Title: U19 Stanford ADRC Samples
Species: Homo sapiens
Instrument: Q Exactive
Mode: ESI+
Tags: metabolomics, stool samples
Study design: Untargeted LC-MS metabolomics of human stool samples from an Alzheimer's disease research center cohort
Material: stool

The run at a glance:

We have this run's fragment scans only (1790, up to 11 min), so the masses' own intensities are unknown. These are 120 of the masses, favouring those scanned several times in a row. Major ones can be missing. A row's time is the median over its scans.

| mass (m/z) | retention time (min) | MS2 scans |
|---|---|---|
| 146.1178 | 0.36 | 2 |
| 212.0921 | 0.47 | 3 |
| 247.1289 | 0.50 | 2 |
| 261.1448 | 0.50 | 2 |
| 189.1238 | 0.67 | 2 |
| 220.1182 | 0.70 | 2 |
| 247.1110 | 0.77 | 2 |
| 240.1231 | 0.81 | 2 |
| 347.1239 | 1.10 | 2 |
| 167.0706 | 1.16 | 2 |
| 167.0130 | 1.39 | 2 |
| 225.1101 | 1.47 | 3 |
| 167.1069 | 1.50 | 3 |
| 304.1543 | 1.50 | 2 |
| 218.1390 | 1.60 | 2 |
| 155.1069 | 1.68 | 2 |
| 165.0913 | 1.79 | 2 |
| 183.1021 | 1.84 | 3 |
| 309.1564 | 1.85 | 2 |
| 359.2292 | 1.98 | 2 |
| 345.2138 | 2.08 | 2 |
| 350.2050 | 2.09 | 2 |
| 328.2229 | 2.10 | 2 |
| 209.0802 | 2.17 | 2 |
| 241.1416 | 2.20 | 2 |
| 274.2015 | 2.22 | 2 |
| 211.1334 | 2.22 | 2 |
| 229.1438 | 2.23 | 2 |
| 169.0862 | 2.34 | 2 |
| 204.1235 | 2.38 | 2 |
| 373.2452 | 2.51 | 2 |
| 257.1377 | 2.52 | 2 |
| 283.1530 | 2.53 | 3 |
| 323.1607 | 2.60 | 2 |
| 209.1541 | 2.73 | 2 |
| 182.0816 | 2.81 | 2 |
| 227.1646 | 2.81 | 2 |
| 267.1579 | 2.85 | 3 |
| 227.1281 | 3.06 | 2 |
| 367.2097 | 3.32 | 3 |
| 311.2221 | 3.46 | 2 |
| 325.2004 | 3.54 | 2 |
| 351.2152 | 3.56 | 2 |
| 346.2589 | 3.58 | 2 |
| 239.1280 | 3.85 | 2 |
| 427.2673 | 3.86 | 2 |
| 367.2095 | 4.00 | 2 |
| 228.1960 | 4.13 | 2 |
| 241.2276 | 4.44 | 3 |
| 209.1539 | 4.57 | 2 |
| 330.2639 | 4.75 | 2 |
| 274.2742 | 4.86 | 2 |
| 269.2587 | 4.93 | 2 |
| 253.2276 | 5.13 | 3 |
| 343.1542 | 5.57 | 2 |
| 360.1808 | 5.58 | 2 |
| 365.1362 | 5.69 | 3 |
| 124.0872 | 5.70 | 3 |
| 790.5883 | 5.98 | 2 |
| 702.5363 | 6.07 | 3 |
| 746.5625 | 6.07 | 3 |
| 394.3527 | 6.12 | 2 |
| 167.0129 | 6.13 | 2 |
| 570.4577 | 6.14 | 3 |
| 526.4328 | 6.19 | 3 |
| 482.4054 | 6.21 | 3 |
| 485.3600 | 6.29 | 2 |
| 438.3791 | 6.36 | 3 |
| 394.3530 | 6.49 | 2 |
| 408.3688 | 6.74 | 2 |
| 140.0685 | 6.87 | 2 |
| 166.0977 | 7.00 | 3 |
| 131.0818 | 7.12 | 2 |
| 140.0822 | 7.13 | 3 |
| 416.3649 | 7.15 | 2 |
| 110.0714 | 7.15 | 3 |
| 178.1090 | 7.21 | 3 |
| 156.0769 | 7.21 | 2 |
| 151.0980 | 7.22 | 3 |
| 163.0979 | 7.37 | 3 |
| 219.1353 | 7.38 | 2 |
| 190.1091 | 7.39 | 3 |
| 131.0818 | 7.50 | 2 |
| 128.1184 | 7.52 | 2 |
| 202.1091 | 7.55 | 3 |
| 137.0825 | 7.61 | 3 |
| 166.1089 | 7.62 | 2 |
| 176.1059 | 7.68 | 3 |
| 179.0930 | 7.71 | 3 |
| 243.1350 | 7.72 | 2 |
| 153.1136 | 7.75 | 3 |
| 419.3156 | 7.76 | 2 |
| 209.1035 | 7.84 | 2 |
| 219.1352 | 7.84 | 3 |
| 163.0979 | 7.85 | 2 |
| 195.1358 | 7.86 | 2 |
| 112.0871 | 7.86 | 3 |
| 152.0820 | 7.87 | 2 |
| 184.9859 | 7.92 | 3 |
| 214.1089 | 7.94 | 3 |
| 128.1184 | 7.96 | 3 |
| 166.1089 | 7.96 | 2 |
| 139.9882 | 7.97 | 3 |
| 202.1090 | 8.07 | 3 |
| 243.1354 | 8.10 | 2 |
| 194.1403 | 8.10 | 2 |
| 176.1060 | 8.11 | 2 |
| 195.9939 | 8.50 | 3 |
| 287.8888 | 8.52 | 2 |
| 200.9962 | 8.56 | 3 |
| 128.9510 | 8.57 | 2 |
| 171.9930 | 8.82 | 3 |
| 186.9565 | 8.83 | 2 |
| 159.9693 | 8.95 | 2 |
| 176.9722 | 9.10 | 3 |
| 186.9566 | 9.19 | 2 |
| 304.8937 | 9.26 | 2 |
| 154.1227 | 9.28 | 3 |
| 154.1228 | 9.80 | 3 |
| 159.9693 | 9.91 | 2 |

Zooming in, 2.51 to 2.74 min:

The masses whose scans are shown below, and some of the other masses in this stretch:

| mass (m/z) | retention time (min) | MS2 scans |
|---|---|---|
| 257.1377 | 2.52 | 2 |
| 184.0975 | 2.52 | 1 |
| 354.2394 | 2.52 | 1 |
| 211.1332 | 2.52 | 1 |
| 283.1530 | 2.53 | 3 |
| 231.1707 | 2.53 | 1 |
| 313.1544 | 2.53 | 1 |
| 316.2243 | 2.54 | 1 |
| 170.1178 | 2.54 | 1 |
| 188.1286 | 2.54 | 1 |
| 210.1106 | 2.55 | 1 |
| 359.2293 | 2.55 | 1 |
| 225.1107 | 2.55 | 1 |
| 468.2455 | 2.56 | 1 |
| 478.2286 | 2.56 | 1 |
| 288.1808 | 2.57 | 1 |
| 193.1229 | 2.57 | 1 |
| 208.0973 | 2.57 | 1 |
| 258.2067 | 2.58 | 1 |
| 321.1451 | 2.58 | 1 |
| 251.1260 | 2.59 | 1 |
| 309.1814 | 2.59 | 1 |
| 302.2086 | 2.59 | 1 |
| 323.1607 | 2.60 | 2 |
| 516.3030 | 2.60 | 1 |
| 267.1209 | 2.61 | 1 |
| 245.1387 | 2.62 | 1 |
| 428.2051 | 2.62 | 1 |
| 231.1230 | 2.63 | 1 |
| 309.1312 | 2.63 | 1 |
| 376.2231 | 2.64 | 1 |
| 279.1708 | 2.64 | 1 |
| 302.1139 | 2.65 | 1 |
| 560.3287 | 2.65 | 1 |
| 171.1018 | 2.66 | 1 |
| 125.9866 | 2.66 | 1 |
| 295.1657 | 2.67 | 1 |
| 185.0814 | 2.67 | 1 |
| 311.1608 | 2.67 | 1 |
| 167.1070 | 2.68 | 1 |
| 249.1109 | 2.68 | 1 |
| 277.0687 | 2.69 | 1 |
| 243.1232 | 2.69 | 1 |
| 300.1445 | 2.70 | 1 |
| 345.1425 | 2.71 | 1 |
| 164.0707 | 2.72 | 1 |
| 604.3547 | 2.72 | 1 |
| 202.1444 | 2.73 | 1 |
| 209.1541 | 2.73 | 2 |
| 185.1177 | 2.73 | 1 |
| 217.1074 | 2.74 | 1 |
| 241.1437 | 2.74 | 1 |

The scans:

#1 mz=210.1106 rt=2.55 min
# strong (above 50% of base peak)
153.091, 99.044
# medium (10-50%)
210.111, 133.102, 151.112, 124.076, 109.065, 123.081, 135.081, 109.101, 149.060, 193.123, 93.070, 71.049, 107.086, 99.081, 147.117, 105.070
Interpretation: Small ions: 109.101 C8H13+, 105.070 C8H9+, 99.081 C6H11O+, 99.044 C5H7O2+, 93.070 C7H9+, 71.049 C4H7O+.

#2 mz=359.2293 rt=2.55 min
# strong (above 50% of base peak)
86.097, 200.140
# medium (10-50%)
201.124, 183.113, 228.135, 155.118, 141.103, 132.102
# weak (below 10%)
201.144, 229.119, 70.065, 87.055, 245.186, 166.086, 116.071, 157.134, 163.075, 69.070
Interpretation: Tentatively Asn-Leu-Ile, CCC(C)C(NC(=O)C(CC(C)C)NC(=O)C(N)CC(N)=O)C(=O)O or a related isomer (C16H30N4O5, [M+H]+).
Annotated peaks: m/z 245.186 C12H25N2O3+; m/z 229.119 C10H17N2O4+; m/z 228.135 C10H18N3O3+; m/z 201.124 C9H17N2O3+; m/z 200.140 C9H18N3O2+; m/z 183.113 C9H15N2O2+; m/z 166.086 C9H12NO2+; m/z 163.075 C10H11O2+; m/z 157.134 C8H17N2O+; m/z 155.118 C8H15N2O+; m/z 141.103 C7H13N2O+; m/z 132.102 C6H14NO2+; m/z 116.071 C5H10NO2+; m/z 87.055 C3H7N2O+; m/z 86.097 C5H12N+; m/z 70.065 C4H8N+

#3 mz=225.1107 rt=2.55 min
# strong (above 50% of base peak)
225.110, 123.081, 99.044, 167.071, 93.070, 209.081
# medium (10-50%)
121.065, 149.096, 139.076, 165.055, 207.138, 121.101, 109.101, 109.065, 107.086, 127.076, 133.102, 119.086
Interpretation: Tentative composition C10H18NaO4+. The call may need more than this one scan.
Annotated peaks: m/z 225.110 C10H18NaO4+ precursor; m/z 149.096 C10H13O+; m/z 139.076 C8H11O2+; m/z 133.102 C10H13+; m/z 127.076 C7H11O2+ (loss of C3H7NaO2); m/z 123.081 C8H11O+; m/z 121.101 C9H13+; m/z 121.065 C8H9O+; m/z 119.086 C9H11+; m/z 109.101 C8H13+; m/z 109.065 C7H9O+; m/z 107.086 C8H11+; m/z 99.044 C5H7O2+; m/z 93.070 C7H9+

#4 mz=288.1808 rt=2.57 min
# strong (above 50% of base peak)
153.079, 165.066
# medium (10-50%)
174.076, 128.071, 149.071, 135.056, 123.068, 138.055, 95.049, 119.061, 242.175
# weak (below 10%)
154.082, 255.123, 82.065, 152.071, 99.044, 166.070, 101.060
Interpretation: Tentative composition C14H26NO5+.
Annotated peaks: m/z 242.175 C13H24NO3+ (loss of CH2O2); m/z 174.076 C7H12NO4+; m/z 153.079 C8H11NO2+•; m/z 152.071 C8H10NO2+; m/z 138.055 C7H8NO2+; m/z 128.071 C6H10NO2+; m/z 123.068 C7H9NO+•; m/z 101.060 C5H9O2+; m/z 99.044 C5H7O2+; m/z 95.049 C6H7O+; m/z 82.065 C5H8N+

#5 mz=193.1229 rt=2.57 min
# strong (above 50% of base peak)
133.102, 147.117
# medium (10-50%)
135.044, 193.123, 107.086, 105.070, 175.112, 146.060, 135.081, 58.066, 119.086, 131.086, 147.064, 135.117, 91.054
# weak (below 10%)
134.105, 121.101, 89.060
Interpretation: C12H17O2+; most likely C12H16O2 as [M+H]+. No structure assigned.
Annotated peaks: m/z 193.123 C12H17O2+ precursor; m/z 175.112 C12H15O+ (loss of H2O); m/z 147.117 C11H15+ (loss of CH2O2); m/z 135.117 C10H15+ (loss of C2H2O2); m/z 135.081 C9H11O+ (loss of C3H6O); m/z 135.044 C8H7O2+ (loss of C4H10); m/z 133.102 C10H13+ (loss of C2H4O2); m/z 131.086 C10H11+ (loss of C2H6O2); m/z 121.101 C9H13+ (loss of C3H4O2); m/z 119.086 C9H11+ (loss of C3H6O2); m/z 107.086 C8H11+ (loss of C4H6O2); m/z 105.070 C8H9+ (loss of C4H8O2); m/z 91.054 C7H7+

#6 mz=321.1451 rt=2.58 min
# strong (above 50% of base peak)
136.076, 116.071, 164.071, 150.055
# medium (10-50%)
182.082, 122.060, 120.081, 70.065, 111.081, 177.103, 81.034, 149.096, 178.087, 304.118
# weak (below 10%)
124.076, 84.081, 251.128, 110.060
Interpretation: C16H21N2O5+; most likely C16H17NO5 as [M+NH4]+. No structure assigned. This scan alone may not settle the call.
Annotated peaks: m/z 304.118 C16H18NO5+ (loss of NH3); m/z 251.128 C14H19O4+ (loss of C2H2N2O); m/z 182.082 C9H12NO3+; m/z 178.087 C10H12NO2+; m/z 177.103 C10H13N2O+; m/z 164.071 C9H10NO2+; m/z 150.055 C8H8NO2+; m/z 149.096 C10H13O+; m/z 136.076 C8H10NO+; m/z 124.076 C7H10NO+; m/z 122.060 C7H8NO+; m/z 120.081 C8H10N+; m/z 116.071 C5H10NO2+; m/z 111.081 C7H11O+; m/z 110.060 C6H8NO+; m/z 84.081 C5H10N+; m/z 81.034 C5H5O+; m/z 70.065 C4H8N+

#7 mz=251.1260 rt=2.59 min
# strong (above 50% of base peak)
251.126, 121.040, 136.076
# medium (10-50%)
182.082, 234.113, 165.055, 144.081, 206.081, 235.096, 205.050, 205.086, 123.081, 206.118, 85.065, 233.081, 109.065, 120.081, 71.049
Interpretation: Small ions: 144.081 C10H10N+, 123.081 C8H11O+, 120.081 C8H10N+, 109.065 C7H9O+, 85.065 C5H9O+, 71.049 C4H7O+. Often a marker: 120.081 (phenylalanine immonium); isomers are possible.

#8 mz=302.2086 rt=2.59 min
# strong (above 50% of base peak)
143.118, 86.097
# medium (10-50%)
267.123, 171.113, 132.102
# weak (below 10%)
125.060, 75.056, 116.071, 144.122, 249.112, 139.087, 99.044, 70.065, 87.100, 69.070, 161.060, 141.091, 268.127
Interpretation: Tentative composition C14H28N3O4+.
Annotated peaks: m/z 171.113 C8H15N2O2+; m/z 143.118 C7H15N2O+; m/z 139.087 C7H11N2O+; m/z 132.102 C6H14NO2+; m/z 125.060 C7H9O2+; m/z 116.071 C5H10NO2+; m/z 99.044 C5H7O2+; m/z 86.097 C5H12N+; m/z 75.056 C2H7N2O+; m/z 70.065 C4H8N+

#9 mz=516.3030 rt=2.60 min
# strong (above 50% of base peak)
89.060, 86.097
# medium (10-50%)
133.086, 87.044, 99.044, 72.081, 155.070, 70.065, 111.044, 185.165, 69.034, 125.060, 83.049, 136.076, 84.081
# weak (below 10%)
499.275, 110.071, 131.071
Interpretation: Tentative composition C22H46NO12+.
Annotated peaks: m/z 499.275 C22H43O12+ (loss of NH3); m/z 155.070 C8H11O3+; m/z 133.086 C6H13O3+; m/z 131.071 C6H11O3+; m/z 125.060 C7H9O2+; m/z 111.044 C6H7O2+; m/z 99.044 C5H7O2+; m/z 89.060 C4H9O2+; m/z 87.044 C4H7O2+; m/z 83.049 C5H7O+; m/z 69.034 C4H5O+

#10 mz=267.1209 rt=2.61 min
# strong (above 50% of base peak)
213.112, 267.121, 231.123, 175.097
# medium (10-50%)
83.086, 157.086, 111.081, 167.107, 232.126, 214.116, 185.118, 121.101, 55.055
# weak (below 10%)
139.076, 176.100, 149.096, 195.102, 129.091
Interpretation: C12H20NaO5+; most likely C12H20O5 as [M+Na]+. No structure assigned.
Annotated peaks: m/z 267.121 C12H20NaO5+ precursor; m/z 231.123 C11H19O5+ (loss of CHNa); m/z 213.112 C11H17O4+ (loss of CH3NaO); m/z 195.102 C11H15O3+; m/z 185.118 C10H17O3+ (loss of C2H3NaO2); m/z 175.097 C8H15O4+ (loss of C4H5NaO); m/z 167.107 C10H15O2+; m/z 157.086 C8H13O3+; m/z 149.096 C10H13O+; m/z 139.076 C8H11O2+; m/z 129.091 C7H13O2+; m/z 121.101 C9H13+; m/z 111.081 C7H11O+; m/z 83.086 C6H11+; m/z 55.055 C4H7+

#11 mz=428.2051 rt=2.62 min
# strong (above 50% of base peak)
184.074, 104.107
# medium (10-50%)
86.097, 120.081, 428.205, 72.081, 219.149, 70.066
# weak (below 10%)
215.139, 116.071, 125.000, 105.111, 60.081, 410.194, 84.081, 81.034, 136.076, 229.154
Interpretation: Probably LPC 9:1;O2, C17H34NO9P, as [M+H]+.
Annotated peaks: m/z 428.205 C17H35NO9P+ precursor; m/z 410.194 C17H33NO8P+ (loss of H2O); m/z 184.074 C5H15NO4P+; m/z 125.000 C2H6O4P+; m/z 120.081 C8H10N+; m/z 116.071 C5H10NO2+; m/z 104.107 C5H14NO+; m/z 86.097 C5H12N+; m/z 84.081 C5H10N+; m/z 81.034 C5H5O+; m/z 72.081 C4H10N+; m/z 70.066 C4H8N+; m/z 60.081 C3H10N+

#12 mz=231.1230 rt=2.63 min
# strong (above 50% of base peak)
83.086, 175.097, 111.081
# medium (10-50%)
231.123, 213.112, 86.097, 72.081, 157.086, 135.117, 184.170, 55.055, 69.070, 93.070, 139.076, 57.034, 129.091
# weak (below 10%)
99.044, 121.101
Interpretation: Losses from the precursor: H2O to 213.112, C6H10O5 to 69.070. Small ions: 157.086 C8H13O3+, 139.076 C8H11O2+, 129.091 C7H13O2+, 121.101 C9H13+, 111.081 C7H11O+, 99.044 C5H7O2+, 93.070 C7H9+, 86.097 C5H12N+, 83.086 C6H11+, 72.081 C4H10N+, 69.070 C5H9+, 57.034 C3H5O+, 55.055 C4H7+. Often a marker: 86.097 (leucine or isoleucine immonium); isomers are possible.

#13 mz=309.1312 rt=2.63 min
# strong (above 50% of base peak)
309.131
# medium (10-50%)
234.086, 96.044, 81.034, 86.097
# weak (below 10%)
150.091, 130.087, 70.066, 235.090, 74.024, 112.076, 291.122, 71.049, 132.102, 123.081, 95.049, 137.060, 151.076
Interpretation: Losses from the precursor: H2O to 291.122. Small ions: 150.091 C9H12NO+, 137.060 C8H9O2+, 132.102 C6H14NO2+, 130.087 C6H12NO2+, 123.081 C8H11O+, 112.076 C6H10NO+, 96.044 C5H6NO+, 95.049 C6H7O+, 86.097 C5H12N+, 81.034 C5H5O+, 74.024 C2H4NO2+, 71.049 C4H7O+, 70.066 C4H8N+. Often a marker: 86.097 (leucine or isoleucine immonium); isomers are possible.

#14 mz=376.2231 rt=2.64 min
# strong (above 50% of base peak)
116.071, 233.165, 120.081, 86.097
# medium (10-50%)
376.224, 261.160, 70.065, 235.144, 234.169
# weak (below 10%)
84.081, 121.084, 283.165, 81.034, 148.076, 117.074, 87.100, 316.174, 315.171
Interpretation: Tentatively Leu-Phe-Pro, CC(C)CC(N)C(=O)NC(Cc1ccccc1)C(=O)N1CCCC1C(=O)O or a related isomer (C20H29N3O4, [M+H]+).
Chance of each structure for C20H29N3O4 [M+H]+: Leu-Phe-Pro, CC(C)CC(N)C(=O)NC(Cc1ccccc1)C(=O)N1CCCC1C(=O)O 0.07; Ile-Phe-Pro, CCC(C)C(N)C(=O)NC(Cc1ccccc1)C(=O)N1CCCC1C(=O)O 0.03; something else 0.90
Annotated peaks: m/z 376.224 C20H30N3O4+ precursor; m/z 283.165 C14H23N2O4+ (loss of C6H7N); m/z 261.160 C15H21N2O2+; m/z 235.144 C13H19N2O2+; m/z 233.165 C14H21N2O+; m/z 148.076 C9H10NO+; m/z 120.081 C8H10N+; m/z 116.071 C5H10NO2+; m/z 86.097 C5H12N+; m/z 84.081 C5H10N+; m/z 81.034 C5H5O+; m/z 70.065 C4H8N+

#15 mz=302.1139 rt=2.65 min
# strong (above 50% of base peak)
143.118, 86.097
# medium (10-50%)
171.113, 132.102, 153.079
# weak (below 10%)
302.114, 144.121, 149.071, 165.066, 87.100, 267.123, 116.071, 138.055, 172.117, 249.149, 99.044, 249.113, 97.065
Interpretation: Candidate ion formulas, none certain: C15H16N3O4+, score 0.70. The first would be C15H15N3O4 as [M+H]+. Under C15H16N3O4+: peaks explained: 165.066 C8H9N2O2+, 149.071 C8H9N2O+.

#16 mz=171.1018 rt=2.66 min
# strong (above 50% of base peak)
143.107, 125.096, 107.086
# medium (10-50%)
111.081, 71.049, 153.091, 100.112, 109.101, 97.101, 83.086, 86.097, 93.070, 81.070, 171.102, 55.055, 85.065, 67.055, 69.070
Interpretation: Losses from the precursor: CO to 143.107, CH2O2 to 125.096, C2H4O2 to 111.081, CH2O2 + H2O to 107.086. Small ions: 143.107 C8H15O2+, 125.096 C8H13O+, 111.081 C7H11O+, 109.101 C8H13+, 107.086 C8H11+, 97.101 C7H13+, 93.070 C7H9+, 85.065 C5H9O+, 83.086 C6H11+, 81.070 C6H9+, 71.049 C4H7O+, 69.070 C5H9+, 67.055 C5H7+, 55.055 C4H7+.

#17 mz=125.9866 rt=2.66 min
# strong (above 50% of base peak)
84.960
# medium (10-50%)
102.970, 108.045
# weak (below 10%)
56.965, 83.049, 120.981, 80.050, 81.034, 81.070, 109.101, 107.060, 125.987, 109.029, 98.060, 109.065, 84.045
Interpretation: Likely calcium adduct ion: CaC3H4NO2+.

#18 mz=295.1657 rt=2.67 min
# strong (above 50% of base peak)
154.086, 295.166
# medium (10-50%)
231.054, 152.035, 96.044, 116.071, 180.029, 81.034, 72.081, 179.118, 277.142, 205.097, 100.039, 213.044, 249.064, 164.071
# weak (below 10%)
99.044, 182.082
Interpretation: C15H23N2O4+; most likely C15H22N2O4 as [M+H]+. No structure assigned.
Annotated peaks: m/z 295.166 C15H23N2O4+ precursor; m/z 205.097 C11H13N2O2+ (loss of C4H10O2); m/z 182.082 C9H12NO3+; m/z 180.029 C8H6NO4+; m/z 179.118 C10H15N2O+; m/z 164.071 C9H10NO2+; m/z 154.086 C8H12NO2+; m/z 152.035 C7H6NO3+; m/z 116.071 C5H10NO2+; m/z 100.039 C4H6NO2+; m/z 99.044 C5H7O2+; m/z 96.044 C5H6NO+; m/z 81.034 C5H5O+; m/z 72.081 C4H10N+

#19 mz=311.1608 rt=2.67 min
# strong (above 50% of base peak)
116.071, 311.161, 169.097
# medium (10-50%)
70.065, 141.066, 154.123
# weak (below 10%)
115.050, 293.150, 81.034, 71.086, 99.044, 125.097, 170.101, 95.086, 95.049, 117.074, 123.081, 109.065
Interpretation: Tentative composition C15H23N2O5+. The call may need more than this one scan.
Annotated peaks: m/z 311.161 C15H23N2O5+ precursor; m/z 293.150 C15H21N2O4+ (loss of H2O); m/z 169.097 C8H13N2O2+; m/z 154.123 C9H16NO+; m/z 141.066 C6H9N2O2+; m/z 116.071 C5H10NO2+; m/z 115.050 C4H7N2O2+; m/z 81.034 C5H5O+; m/z 71.086 C5H11+; m/z 70.065 C4H8N+

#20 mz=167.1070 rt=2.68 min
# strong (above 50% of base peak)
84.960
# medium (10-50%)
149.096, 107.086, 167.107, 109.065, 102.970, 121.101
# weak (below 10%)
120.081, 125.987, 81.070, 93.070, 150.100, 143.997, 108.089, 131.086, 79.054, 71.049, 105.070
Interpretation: Ion formula C10H15O2+; adduct and structure open. Possibly formed in the source.
Annotated peaks: m/z 167.107 C10H15O2+ precursor; m/z 149.096 C10H13O+ (loss of H2O); m/z 131.086 C10H11+ (loss of 2 H2O); m/z 121.101 C9H13+ (loss of CH2O2); m/z 109.065 C7H9O+ (loss of C3H6O); m/z 107.086 C8H11+ (loss of C2H4O2); m/z 93.070 C7H9+ (loss of C3H6O2); m/z 81.070 C6H9+ (loss of C4H6O2)

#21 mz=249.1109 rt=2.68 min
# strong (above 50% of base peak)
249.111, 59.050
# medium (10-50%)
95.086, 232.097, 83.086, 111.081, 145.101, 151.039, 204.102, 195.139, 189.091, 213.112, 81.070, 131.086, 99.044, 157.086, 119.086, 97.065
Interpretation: Tentative composition C12H18NaO4+. Another ion of the same compound would help confirm this.
Annotated peaks: m/z 249.111 C12H18NaO4+ precursor; m/z 213.112 C11H17O4+ (loss of CHNa); m/z 189.091 C12H13O2+; m/z 157.086 C8H13O3+ (loss of C4H5NaO); m/z 151.039 C8H7O3+; m/z 145.101 C11H13+; m/z 131.086 C10H11+; m/z 119.086 C9H11+; m/z 111.081 C7H11O+; m/z 99.044 C5H7O2+; m/z 97.065 C6H9O+; m/z 95.086 C7H11+; m/z 83.086 C6H11+; m/z 81.070 C6H9+; m/z 59.050 C3H7O+

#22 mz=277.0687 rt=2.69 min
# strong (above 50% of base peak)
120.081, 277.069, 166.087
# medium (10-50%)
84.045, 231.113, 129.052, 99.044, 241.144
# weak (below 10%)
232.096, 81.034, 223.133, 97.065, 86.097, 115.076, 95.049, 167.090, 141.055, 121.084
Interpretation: Small ions: 141.055 C7H9O3+, 115.076 C6H11O2+, 99.044 C5H7O2+, 97.065 C6H9O+, 95.049 C6H7O+, 86.097 C5H12N+, 84.045 C4H6NO+, 81.034 C5H5O+. Often a marker: 84.045 (glutamate or glutamine fragment); isomers are possible.

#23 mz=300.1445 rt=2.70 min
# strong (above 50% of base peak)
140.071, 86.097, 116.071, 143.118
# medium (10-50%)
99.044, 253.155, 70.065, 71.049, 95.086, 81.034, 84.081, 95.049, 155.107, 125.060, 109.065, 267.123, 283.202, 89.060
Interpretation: Tentative composition C14H22NO6+.
Annotated peaks: m/z 155.107 C9H15O2+; m/z 140.071 C7H10NO2+; m/z 125.060 C7H9O2+; m/z 116.071 C5H10NO2+; m/z 109.065 C7H9O+; m/z 99.044 C5H7O2+; m/z 95.086 C7H11+; m/z 95.049 C6H7O+; m/z 89.060 C4H9O2+; m/z 86.097 C5H12N+; m/z 84.081 C5H10N+; m/z 81.034 C5H5O+; m/z 71.049 C4H7O+; m/z 70.065 C4H8N+

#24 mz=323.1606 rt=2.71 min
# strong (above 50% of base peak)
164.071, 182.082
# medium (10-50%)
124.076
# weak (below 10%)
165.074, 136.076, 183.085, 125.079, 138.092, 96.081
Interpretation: Tentative composition C16H23N2O5+.
Annotated peaks: m/z 182.082 C9H12NO3+; m/z 164.071 C9H10NO2+; m/z 136.076 C8H10NO+; m/z 124.076 C7H10NO+

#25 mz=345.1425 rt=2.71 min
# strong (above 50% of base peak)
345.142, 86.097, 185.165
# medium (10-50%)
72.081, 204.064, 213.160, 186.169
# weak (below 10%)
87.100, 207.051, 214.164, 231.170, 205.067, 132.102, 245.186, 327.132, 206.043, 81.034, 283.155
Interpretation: Tentative composition C16H22N2NaO5+. Another ion of the same compound would help confirm this.
Annotated peaks: m/z 345.142 C16H22N2NaO5+ precursor; m/z 204.064 C9H11NNaO3+; m/z 86.097 C5H12N+; m/z 72.081 C4H10N+

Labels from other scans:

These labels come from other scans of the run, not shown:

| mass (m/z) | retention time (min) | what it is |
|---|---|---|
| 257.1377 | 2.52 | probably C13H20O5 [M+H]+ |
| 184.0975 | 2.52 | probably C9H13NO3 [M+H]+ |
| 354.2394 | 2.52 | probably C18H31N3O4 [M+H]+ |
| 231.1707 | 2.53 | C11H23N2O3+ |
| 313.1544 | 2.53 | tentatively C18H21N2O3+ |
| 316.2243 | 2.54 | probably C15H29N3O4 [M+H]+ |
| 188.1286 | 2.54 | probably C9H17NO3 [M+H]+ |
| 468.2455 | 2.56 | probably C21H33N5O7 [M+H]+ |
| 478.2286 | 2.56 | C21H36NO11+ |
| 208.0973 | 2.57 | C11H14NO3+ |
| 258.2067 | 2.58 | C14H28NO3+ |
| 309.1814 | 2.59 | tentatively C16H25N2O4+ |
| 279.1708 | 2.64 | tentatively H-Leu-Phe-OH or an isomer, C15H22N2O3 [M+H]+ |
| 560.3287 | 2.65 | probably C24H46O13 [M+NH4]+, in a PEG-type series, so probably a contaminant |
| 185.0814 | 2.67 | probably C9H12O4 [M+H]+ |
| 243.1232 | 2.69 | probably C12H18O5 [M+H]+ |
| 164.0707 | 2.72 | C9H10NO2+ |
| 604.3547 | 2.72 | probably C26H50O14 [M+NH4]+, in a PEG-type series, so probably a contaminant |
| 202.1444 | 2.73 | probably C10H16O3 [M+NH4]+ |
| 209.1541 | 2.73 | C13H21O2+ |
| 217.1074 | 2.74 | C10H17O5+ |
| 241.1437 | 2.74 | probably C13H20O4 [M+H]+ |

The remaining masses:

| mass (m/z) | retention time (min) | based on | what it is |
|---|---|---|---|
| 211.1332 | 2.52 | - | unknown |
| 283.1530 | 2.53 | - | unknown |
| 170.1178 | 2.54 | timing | probably [M+H-H2O]+ of the molecule that gives 188.1286 (C9H17NO3) |
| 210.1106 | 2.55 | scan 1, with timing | probably [M+Na]+ of the molecule that gives 188.1286 (C9H17NO3) |
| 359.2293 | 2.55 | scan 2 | tentatively Asn-Leu-Ile or an isomer, C16H30N4O5 [M+H]+ |
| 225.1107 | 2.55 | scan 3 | tentatively C10H18NaO4+ |
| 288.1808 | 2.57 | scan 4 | tentatively C14H26NO5+ |
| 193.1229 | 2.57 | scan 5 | probably C12H16O2 [M+H]+ |
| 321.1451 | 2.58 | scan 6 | probably C16H17NO5 [M+NH4]+ |
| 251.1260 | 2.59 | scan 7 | unknown |
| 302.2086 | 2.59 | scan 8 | tentatively C14H28N3O4+ |
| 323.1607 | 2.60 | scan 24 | tentatively C16H23N2O5+ |
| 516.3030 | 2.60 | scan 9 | tentatively C22H46NO12+, in a PEG-type series, so probably a contaminant |
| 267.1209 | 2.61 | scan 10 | probably C12H20O5 [M+Na]+ |
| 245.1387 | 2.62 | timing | probably [M+H]+ of the molecule that gives 267.1209 (C12H20O5) |
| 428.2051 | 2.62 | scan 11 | likely LPC 9:1;O2, C17H34NO9P [M+H]+ |
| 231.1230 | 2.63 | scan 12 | unknown |
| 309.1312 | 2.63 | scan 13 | unknown |
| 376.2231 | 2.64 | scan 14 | tentatively Leu-Phe-Pro or an isomer, C20H29N3O4 [M+H]+ |
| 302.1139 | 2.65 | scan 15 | unknown |
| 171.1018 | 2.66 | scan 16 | unknown |
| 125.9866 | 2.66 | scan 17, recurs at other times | probably a calcium adduct ion (perhaps background, or a peak's tail) |
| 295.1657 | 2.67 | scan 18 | probably C15H22N2O4 [M+H]+ |
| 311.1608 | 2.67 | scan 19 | tentatively C15H23N2O5+ |
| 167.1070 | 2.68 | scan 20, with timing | probably [M+H-H2O]+ of the molecule that gives 202.1444 (C10H16O3) |
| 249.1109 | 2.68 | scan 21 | tentatively C12H18NaO4+ |
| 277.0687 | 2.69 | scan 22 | unknown |
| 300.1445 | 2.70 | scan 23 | tentatively C14H22NO6+ |
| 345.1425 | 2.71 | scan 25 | tentatively C16H22N2NaO5+ |
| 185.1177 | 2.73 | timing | probably [M+H]+ of the molecule that gives 202.1444 (C10H16O3) |

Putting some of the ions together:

- At 2.54 min, 3 masses probably come from one molecule, C9H17NO3: 188.1286 [M+H]+, 210.1106 [M+Na]+ and 170.1178 [M+H-H2O]+.
- At 2.61 min, 2 masses probably come from one molecule, C12H20O5: 267.1209 [M+Na]+ and 245.1387 [M+H]+.
- At 2.73 min, 3 masses probably come from one molecule, C10H16O3: 202.1444 [M+NH4]+, 185.1177 [M+H]+ and 167.1070 [M+H-H2O]+.